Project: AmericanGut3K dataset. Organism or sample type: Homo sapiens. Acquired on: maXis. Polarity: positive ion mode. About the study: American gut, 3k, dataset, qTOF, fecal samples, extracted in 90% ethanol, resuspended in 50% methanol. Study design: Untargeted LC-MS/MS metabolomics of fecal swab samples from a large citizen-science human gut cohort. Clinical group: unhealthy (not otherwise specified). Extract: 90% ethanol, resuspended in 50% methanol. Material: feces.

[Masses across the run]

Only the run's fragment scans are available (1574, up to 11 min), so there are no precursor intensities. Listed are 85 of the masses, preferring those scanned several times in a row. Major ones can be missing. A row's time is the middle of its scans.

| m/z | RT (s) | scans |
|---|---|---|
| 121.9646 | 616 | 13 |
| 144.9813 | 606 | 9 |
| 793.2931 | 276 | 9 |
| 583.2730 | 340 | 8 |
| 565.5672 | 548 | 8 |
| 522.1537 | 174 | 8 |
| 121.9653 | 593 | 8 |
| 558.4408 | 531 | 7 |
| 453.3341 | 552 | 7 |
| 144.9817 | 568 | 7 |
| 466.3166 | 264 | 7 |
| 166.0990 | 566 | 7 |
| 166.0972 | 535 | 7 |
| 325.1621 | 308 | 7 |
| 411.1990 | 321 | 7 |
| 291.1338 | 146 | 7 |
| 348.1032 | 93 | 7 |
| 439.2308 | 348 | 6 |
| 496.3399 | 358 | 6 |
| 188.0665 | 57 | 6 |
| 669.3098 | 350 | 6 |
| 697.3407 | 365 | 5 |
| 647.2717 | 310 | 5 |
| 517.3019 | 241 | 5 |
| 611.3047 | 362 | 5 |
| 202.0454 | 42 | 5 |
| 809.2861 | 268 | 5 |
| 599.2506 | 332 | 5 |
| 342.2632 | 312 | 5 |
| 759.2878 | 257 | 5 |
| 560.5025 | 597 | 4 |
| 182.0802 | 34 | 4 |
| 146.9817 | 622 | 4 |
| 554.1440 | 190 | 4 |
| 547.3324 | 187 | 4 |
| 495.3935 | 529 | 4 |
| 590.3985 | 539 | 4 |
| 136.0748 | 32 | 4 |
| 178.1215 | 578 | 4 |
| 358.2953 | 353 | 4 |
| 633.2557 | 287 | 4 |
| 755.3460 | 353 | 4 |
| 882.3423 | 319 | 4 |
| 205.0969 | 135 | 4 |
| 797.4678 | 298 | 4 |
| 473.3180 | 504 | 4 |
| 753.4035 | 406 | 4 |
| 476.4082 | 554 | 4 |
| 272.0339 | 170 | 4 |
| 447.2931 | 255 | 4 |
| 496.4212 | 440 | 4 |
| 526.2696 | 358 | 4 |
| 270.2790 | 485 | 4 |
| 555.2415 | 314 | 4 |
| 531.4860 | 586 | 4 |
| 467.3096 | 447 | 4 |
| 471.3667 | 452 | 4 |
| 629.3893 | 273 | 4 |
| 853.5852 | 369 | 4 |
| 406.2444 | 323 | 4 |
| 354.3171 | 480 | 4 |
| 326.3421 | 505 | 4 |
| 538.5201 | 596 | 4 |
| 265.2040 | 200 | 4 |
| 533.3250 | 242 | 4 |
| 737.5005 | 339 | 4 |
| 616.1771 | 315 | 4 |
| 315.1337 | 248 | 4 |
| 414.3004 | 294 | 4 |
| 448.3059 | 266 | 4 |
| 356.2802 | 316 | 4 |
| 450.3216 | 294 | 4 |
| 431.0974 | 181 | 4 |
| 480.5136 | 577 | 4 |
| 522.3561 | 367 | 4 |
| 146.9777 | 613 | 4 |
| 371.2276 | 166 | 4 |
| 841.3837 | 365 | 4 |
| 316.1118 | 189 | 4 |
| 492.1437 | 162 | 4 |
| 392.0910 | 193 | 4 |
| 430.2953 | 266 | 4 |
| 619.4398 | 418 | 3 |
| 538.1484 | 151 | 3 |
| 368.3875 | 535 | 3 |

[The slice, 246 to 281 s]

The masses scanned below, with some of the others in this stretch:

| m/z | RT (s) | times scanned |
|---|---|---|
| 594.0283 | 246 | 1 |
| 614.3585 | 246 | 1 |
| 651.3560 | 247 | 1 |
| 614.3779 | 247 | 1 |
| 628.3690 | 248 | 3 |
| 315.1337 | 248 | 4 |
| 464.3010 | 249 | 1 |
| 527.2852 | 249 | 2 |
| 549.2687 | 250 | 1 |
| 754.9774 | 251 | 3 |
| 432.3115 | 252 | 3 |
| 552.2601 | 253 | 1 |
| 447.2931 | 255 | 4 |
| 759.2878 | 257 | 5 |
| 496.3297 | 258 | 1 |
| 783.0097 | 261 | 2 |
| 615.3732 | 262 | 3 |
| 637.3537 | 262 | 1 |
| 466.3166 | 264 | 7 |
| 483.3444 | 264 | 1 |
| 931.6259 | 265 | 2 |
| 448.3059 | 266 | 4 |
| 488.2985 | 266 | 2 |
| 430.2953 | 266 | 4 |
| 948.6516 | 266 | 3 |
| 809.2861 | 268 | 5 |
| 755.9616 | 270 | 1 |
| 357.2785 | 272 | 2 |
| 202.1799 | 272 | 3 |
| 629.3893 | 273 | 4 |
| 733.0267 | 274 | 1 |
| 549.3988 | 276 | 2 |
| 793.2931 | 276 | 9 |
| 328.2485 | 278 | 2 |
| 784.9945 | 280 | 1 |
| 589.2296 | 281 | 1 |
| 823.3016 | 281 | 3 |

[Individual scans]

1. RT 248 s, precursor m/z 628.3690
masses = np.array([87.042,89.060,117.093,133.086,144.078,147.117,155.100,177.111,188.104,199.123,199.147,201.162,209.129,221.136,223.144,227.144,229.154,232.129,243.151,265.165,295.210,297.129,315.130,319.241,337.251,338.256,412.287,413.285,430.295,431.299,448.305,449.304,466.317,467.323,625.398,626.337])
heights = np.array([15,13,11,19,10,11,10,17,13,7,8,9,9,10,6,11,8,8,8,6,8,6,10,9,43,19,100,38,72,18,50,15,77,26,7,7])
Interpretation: Ion C32H54NO11+, likely [M+H]+ of C32H53NO11; structure open.

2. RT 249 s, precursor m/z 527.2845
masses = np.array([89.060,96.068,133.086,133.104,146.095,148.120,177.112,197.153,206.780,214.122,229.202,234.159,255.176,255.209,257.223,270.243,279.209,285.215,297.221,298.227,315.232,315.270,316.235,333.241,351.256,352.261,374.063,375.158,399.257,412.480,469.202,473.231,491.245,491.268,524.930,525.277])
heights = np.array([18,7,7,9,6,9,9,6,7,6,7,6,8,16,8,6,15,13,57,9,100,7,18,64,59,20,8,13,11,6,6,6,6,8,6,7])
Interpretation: Ion C27H43O10+, likely [M+H]+ of C27H42O10; structure open.

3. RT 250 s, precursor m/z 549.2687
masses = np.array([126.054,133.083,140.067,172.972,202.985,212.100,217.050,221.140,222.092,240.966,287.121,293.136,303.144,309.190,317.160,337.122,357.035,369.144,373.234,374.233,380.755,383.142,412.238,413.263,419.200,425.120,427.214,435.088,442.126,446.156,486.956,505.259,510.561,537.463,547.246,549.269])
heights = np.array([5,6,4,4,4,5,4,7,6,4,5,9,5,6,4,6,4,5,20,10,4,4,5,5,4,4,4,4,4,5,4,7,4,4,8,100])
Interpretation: Appears at about the same time as scan 2, and together they fit one molecule, C27H42O10, as [M+H]+ there and [M+Na]+ here. That would make the ion C27H42NaO10+.

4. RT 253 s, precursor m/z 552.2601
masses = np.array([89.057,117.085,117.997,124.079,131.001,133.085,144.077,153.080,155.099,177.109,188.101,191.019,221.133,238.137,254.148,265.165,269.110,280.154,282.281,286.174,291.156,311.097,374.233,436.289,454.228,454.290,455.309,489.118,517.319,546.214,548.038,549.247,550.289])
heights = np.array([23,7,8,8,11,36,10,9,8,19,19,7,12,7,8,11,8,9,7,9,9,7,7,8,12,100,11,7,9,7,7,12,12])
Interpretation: Ion C26H43NNaO8S+, likely [M+Na]+ of C26H43NO8S; structure open.
Peaks:
454.290 C26H41NNaO4+ (loss of H2O4S)
374.233 C17H37NNaO4S+
291.156 C15H24NaO4+
280.154 C15H22NO4+
221.133 C12H22NaS+
191.019 C6H7O7+
133.085 C6H13O3+

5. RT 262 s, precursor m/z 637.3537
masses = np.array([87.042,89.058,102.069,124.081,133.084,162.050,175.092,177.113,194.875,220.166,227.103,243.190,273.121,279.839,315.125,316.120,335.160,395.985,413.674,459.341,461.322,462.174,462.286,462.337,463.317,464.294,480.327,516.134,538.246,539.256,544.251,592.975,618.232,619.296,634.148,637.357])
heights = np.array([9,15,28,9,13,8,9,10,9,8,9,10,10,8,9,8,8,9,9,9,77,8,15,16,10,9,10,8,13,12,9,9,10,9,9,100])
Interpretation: Ion formula C32H54NaO11+; adduct and structure open. Another ion of the same compound would help confirm this.

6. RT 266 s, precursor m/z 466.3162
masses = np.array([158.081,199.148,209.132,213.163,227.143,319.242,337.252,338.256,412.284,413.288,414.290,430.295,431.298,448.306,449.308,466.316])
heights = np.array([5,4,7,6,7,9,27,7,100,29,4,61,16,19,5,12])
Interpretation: Neutral formula C26H43NO6 ([M+H]+); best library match glycocholic acid, SMILES CC(CCC(=O)NCC(=O)O)C1CCC2C3C(O)CC4CC(O)CCC4(C)C3CC(O)C12C.
Peaks:
466.316 C26H44NO6+ precursor
448.306 C26H42NO5+ (loss of H2O)
430.295 C26H40NO4+ (loss of 2 H2O)
412.284 C26H38NO3+ (loss of 3 H2O)
337.252 C24H33O+
319.242 C24H31+
227.143 C16H19O+
213.163 C16H21+
209.132 C16H17+
199.148 C15H19+
158.081 C7H12NO3+ from *C(C)CCC(=O)NCC(=O)O

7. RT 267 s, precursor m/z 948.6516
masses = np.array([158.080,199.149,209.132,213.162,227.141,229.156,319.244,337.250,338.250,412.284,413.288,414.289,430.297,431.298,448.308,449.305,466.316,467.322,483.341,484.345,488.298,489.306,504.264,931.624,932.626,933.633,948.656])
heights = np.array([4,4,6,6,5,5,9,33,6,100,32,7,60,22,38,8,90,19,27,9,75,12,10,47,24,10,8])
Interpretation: Appears at about the same time as scan 6, and the two masses fit one molecule, C26H43NO6, as [M+H]+ there and [2M+NH4]+ here. Likely glycocholic acid, CC(CCC(=O)NCC(=O)O)C1CCC2C3C(O)CC4CC(O)CCC4(C)C3CC(O)C12C or a close isomer (C26H43NO6, [2M+NH4]+). Class: Steroids and steroid derivatives. Another ion of the same compound would help confirm this.
Peaks:
948.656 C52H90N3O12+ precursor
931.624 C52H87N2O12+ (loss of NH3)
504.264 C33H34N3O2+
489.306 C25H45O9+
488.298 C25H44O9+•
483.341 C26H47N2O6+
466.316 C26H44NO6+
449.305 C30H41O3+
448.308 C29H40N2O2+•
430.297 C29H38N2O+•
412.284 C26H38NO3+
337.250 C22H31N3+•
209.132 C16H17+
199.149 C15H19+
158.080 C7H12NO3+

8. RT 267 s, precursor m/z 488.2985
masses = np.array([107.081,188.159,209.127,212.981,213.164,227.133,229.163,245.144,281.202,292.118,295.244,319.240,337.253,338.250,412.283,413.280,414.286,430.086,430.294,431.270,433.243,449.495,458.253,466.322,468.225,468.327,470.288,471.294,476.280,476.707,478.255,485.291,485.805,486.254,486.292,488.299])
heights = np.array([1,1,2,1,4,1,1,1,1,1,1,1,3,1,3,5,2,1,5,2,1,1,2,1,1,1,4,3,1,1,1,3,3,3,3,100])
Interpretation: Elutes with scan 6, and together they fit one molecule, C26H43NO6, as [M+H]+ there and [M+Na]+ here. So this ion is probably C26H43NNaO6+.

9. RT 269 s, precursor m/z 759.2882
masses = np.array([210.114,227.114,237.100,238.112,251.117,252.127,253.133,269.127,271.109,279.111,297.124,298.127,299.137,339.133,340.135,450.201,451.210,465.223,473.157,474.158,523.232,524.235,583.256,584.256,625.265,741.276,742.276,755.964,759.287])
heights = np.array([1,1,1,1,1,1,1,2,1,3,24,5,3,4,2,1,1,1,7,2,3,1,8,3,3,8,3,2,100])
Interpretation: Ion formula probably C39H43N4O12+. Class: Tetrapyrroles and derivatives.
Peaks:
759.287 C39H43N4O12+ precursor
741.276 C39H41N4O11+ (loss of H2O)
625.265 C35H37N4O7+
583.256 C38H35N2O4+
473.157 C26H23N3O6+•
465.223 C23H33N2O8+
451.210 C27H31O6+
450.201 C25H28N3O5+
339.133 C19H19N2O4+
297.124 C17H17N2O3+
253.133 C16H17N2O+
251.117 C16H15N2O+
227.114 C9H15N4O3+

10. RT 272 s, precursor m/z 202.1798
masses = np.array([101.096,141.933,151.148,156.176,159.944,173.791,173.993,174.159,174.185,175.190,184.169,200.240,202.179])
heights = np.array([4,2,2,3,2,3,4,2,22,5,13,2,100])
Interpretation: Ion C11H24NO2+, likely [M+H]+ of C11H23NO2; structure open. This scan alone may not settle the call.
Peaks:
202.179 C11H24NO2+ precursor
184.169 C11H22NO+ (loss of H2O)
174.185 C10H24NO+ (loss of CO)
101.096 C6H13O+

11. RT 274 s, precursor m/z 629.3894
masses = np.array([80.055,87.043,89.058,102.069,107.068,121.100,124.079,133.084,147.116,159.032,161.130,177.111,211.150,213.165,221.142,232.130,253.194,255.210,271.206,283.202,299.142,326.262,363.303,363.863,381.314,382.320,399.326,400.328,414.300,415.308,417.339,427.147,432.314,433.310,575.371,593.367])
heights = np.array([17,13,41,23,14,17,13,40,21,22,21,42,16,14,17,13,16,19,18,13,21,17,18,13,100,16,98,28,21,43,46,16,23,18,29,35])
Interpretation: Ion formula probably C33H57O11+. Another ion of the same compound would help confirm this.

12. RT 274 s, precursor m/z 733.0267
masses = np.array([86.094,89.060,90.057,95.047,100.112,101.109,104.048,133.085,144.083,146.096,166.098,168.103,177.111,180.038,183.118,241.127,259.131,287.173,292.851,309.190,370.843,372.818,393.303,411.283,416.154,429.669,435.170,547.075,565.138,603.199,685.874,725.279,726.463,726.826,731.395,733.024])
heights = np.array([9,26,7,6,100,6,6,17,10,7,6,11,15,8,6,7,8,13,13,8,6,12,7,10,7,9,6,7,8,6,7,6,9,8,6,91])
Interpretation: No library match. No formula scored well. Small ions: 146.096 C10H12N+, 100.112 C6H14N+, 89.060 C4H9O2+.

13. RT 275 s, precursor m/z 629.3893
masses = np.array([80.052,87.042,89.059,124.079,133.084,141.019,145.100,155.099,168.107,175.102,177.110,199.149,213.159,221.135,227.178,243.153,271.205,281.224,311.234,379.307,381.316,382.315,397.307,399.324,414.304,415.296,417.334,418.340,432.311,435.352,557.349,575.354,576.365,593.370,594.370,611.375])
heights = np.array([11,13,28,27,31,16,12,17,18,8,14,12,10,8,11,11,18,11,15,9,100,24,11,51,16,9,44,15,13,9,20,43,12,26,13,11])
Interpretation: Ion formula probably C33H57O11+. Another ion of the same compound would help confirm this.

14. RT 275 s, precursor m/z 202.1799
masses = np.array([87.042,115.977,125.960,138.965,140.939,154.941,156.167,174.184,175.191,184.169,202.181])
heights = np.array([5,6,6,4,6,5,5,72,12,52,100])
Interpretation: Ion formula C11H24NO2+; adduct and structure open. This scan alone may not settle the call.

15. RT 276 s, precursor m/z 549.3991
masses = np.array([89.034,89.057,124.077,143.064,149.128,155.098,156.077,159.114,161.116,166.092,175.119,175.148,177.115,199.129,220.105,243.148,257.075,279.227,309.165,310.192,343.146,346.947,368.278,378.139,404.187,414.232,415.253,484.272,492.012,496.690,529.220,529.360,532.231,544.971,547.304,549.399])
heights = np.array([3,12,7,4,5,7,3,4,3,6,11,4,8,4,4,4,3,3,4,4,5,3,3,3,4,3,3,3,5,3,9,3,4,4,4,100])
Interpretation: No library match. No formula scored well. Small ions: 156.077 C6H10N3O2+, 149.128 C6H17N2O2+.

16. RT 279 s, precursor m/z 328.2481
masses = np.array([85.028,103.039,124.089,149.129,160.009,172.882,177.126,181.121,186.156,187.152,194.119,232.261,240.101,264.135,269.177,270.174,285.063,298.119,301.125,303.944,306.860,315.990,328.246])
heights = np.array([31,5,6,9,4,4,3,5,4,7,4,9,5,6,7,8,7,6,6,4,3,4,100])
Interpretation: Ion formula probably C18H34NO4+.

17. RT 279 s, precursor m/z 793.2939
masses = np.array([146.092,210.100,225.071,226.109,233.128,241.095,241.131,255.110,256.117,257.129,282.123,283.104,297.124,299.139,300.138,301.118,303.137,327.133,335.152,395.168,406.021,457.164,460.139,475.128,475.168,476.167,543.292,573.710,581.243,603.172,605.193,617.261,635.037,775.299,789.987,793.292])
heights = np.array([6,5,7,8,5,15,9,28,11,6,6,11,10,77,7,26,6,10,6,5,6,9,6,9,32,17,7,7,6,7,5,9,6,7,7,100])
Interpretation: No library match. No formula scored well. Mass differences fit C6H8O6 to 617.261. Small ions: 146.092 C5H12N3O2+.

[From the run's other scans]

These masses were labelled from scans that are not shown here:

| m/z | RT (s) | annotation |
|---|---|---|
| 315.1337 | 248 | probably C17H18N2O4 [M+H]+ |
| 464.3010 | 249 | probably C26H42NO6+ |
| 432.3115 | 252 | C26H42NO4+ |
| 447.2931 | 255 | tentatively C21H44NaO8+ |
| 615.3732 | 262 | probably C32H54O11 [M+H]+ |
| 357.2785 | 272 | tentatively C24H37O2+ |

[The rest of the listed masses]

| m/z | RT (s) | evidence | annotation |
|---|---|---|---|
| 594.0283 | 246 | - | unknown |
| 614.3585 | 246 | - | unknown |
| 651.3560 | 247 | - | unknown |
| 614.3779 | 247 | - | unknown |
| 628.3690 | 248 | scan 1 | probably C32H53NO11 [M+H]+ |
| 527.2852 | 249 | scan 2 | probably C27H42O10 [M+H]+ |
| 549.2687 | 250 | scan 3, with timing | probably [M+Na]+ of the molecule that gives 527.2852 (C27H42O10) |
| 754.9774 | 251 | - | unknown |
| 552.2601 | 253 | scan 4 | probably C26H43NO8S [M+Na]+ |
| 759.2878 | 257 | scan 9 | tentatively C39H43N4O12+ |
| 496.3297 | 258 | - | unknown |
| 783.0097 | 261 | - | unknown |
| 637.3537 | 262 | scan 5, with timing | probably [M+Na]+ of the molecule that gives 615.3732 (C32H54O11) |
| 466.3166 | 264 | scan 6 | putatively glycocholic acid, C26H43NO6 [M+H]+ |
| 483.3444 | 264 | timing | probably [M+NH4]+ of the molecule that gives 466.3166 (putatively glycocholic acid) |
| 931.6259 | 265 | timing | probably [2M+H]+ of the molecule that gives 466.3166 (putatively glycocholic acid) |
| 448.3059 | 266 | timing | probably [M+H-H2O]+ of the molecule that gives 466.3166 (putatively glycocholic acid) |
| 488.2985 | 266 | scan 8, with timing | probably [M+Na]+ of the molecule that gives 466.3166 (putatively glycocholic acid) |
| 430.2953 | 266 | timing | probably [M+H-2H2O]+ of the molecule that gives 466.3166 (putatively glycocholic acid) |
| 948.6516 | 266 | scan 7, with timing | probably [2M+NH4]+ of the molecule that gives 466.3166 (putatively glycocholic acid) |
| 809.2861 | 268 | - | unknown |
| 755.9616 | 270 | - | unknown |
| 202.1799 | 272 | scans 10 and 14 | probably C11H23NO2 [M+H]+ |
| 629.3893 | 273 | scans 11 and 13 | tentatively C33H57O11+ |
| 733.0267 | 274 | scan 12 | unknown |
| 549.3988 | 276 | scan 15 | unknown |
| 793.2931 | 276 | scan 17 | unknown |
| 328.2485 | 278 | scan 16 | tentatively C18H34NO4+ |
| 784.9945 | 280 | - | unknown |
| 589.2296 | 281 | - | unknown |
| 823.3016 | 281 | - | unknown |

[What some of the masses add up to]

- At 249 s, 2 masses probably come from one molecule, C27H42O10: 527.2852 [M+H]+ and 549.2687 [M+Na]+.
- At 262 s, 2 masses probably come from one molecule, C32H54O11: 615.3732 [M+H]+ and 637.3537 [M+Na]+.
- At 264 s, 7 masses probably come from one molecule, putatively glycocholic acid (C26H43NO6): 466.3166 [M+H]+, 488.2985 [M+Na]+, 483.3444 [M+NH4]+, 448.3059 [M+H-H2O]+, 430.2953 [M+H-2H2O]+, 931.6259 [2M+H]+ and 948.6516 [2M+NH4]+.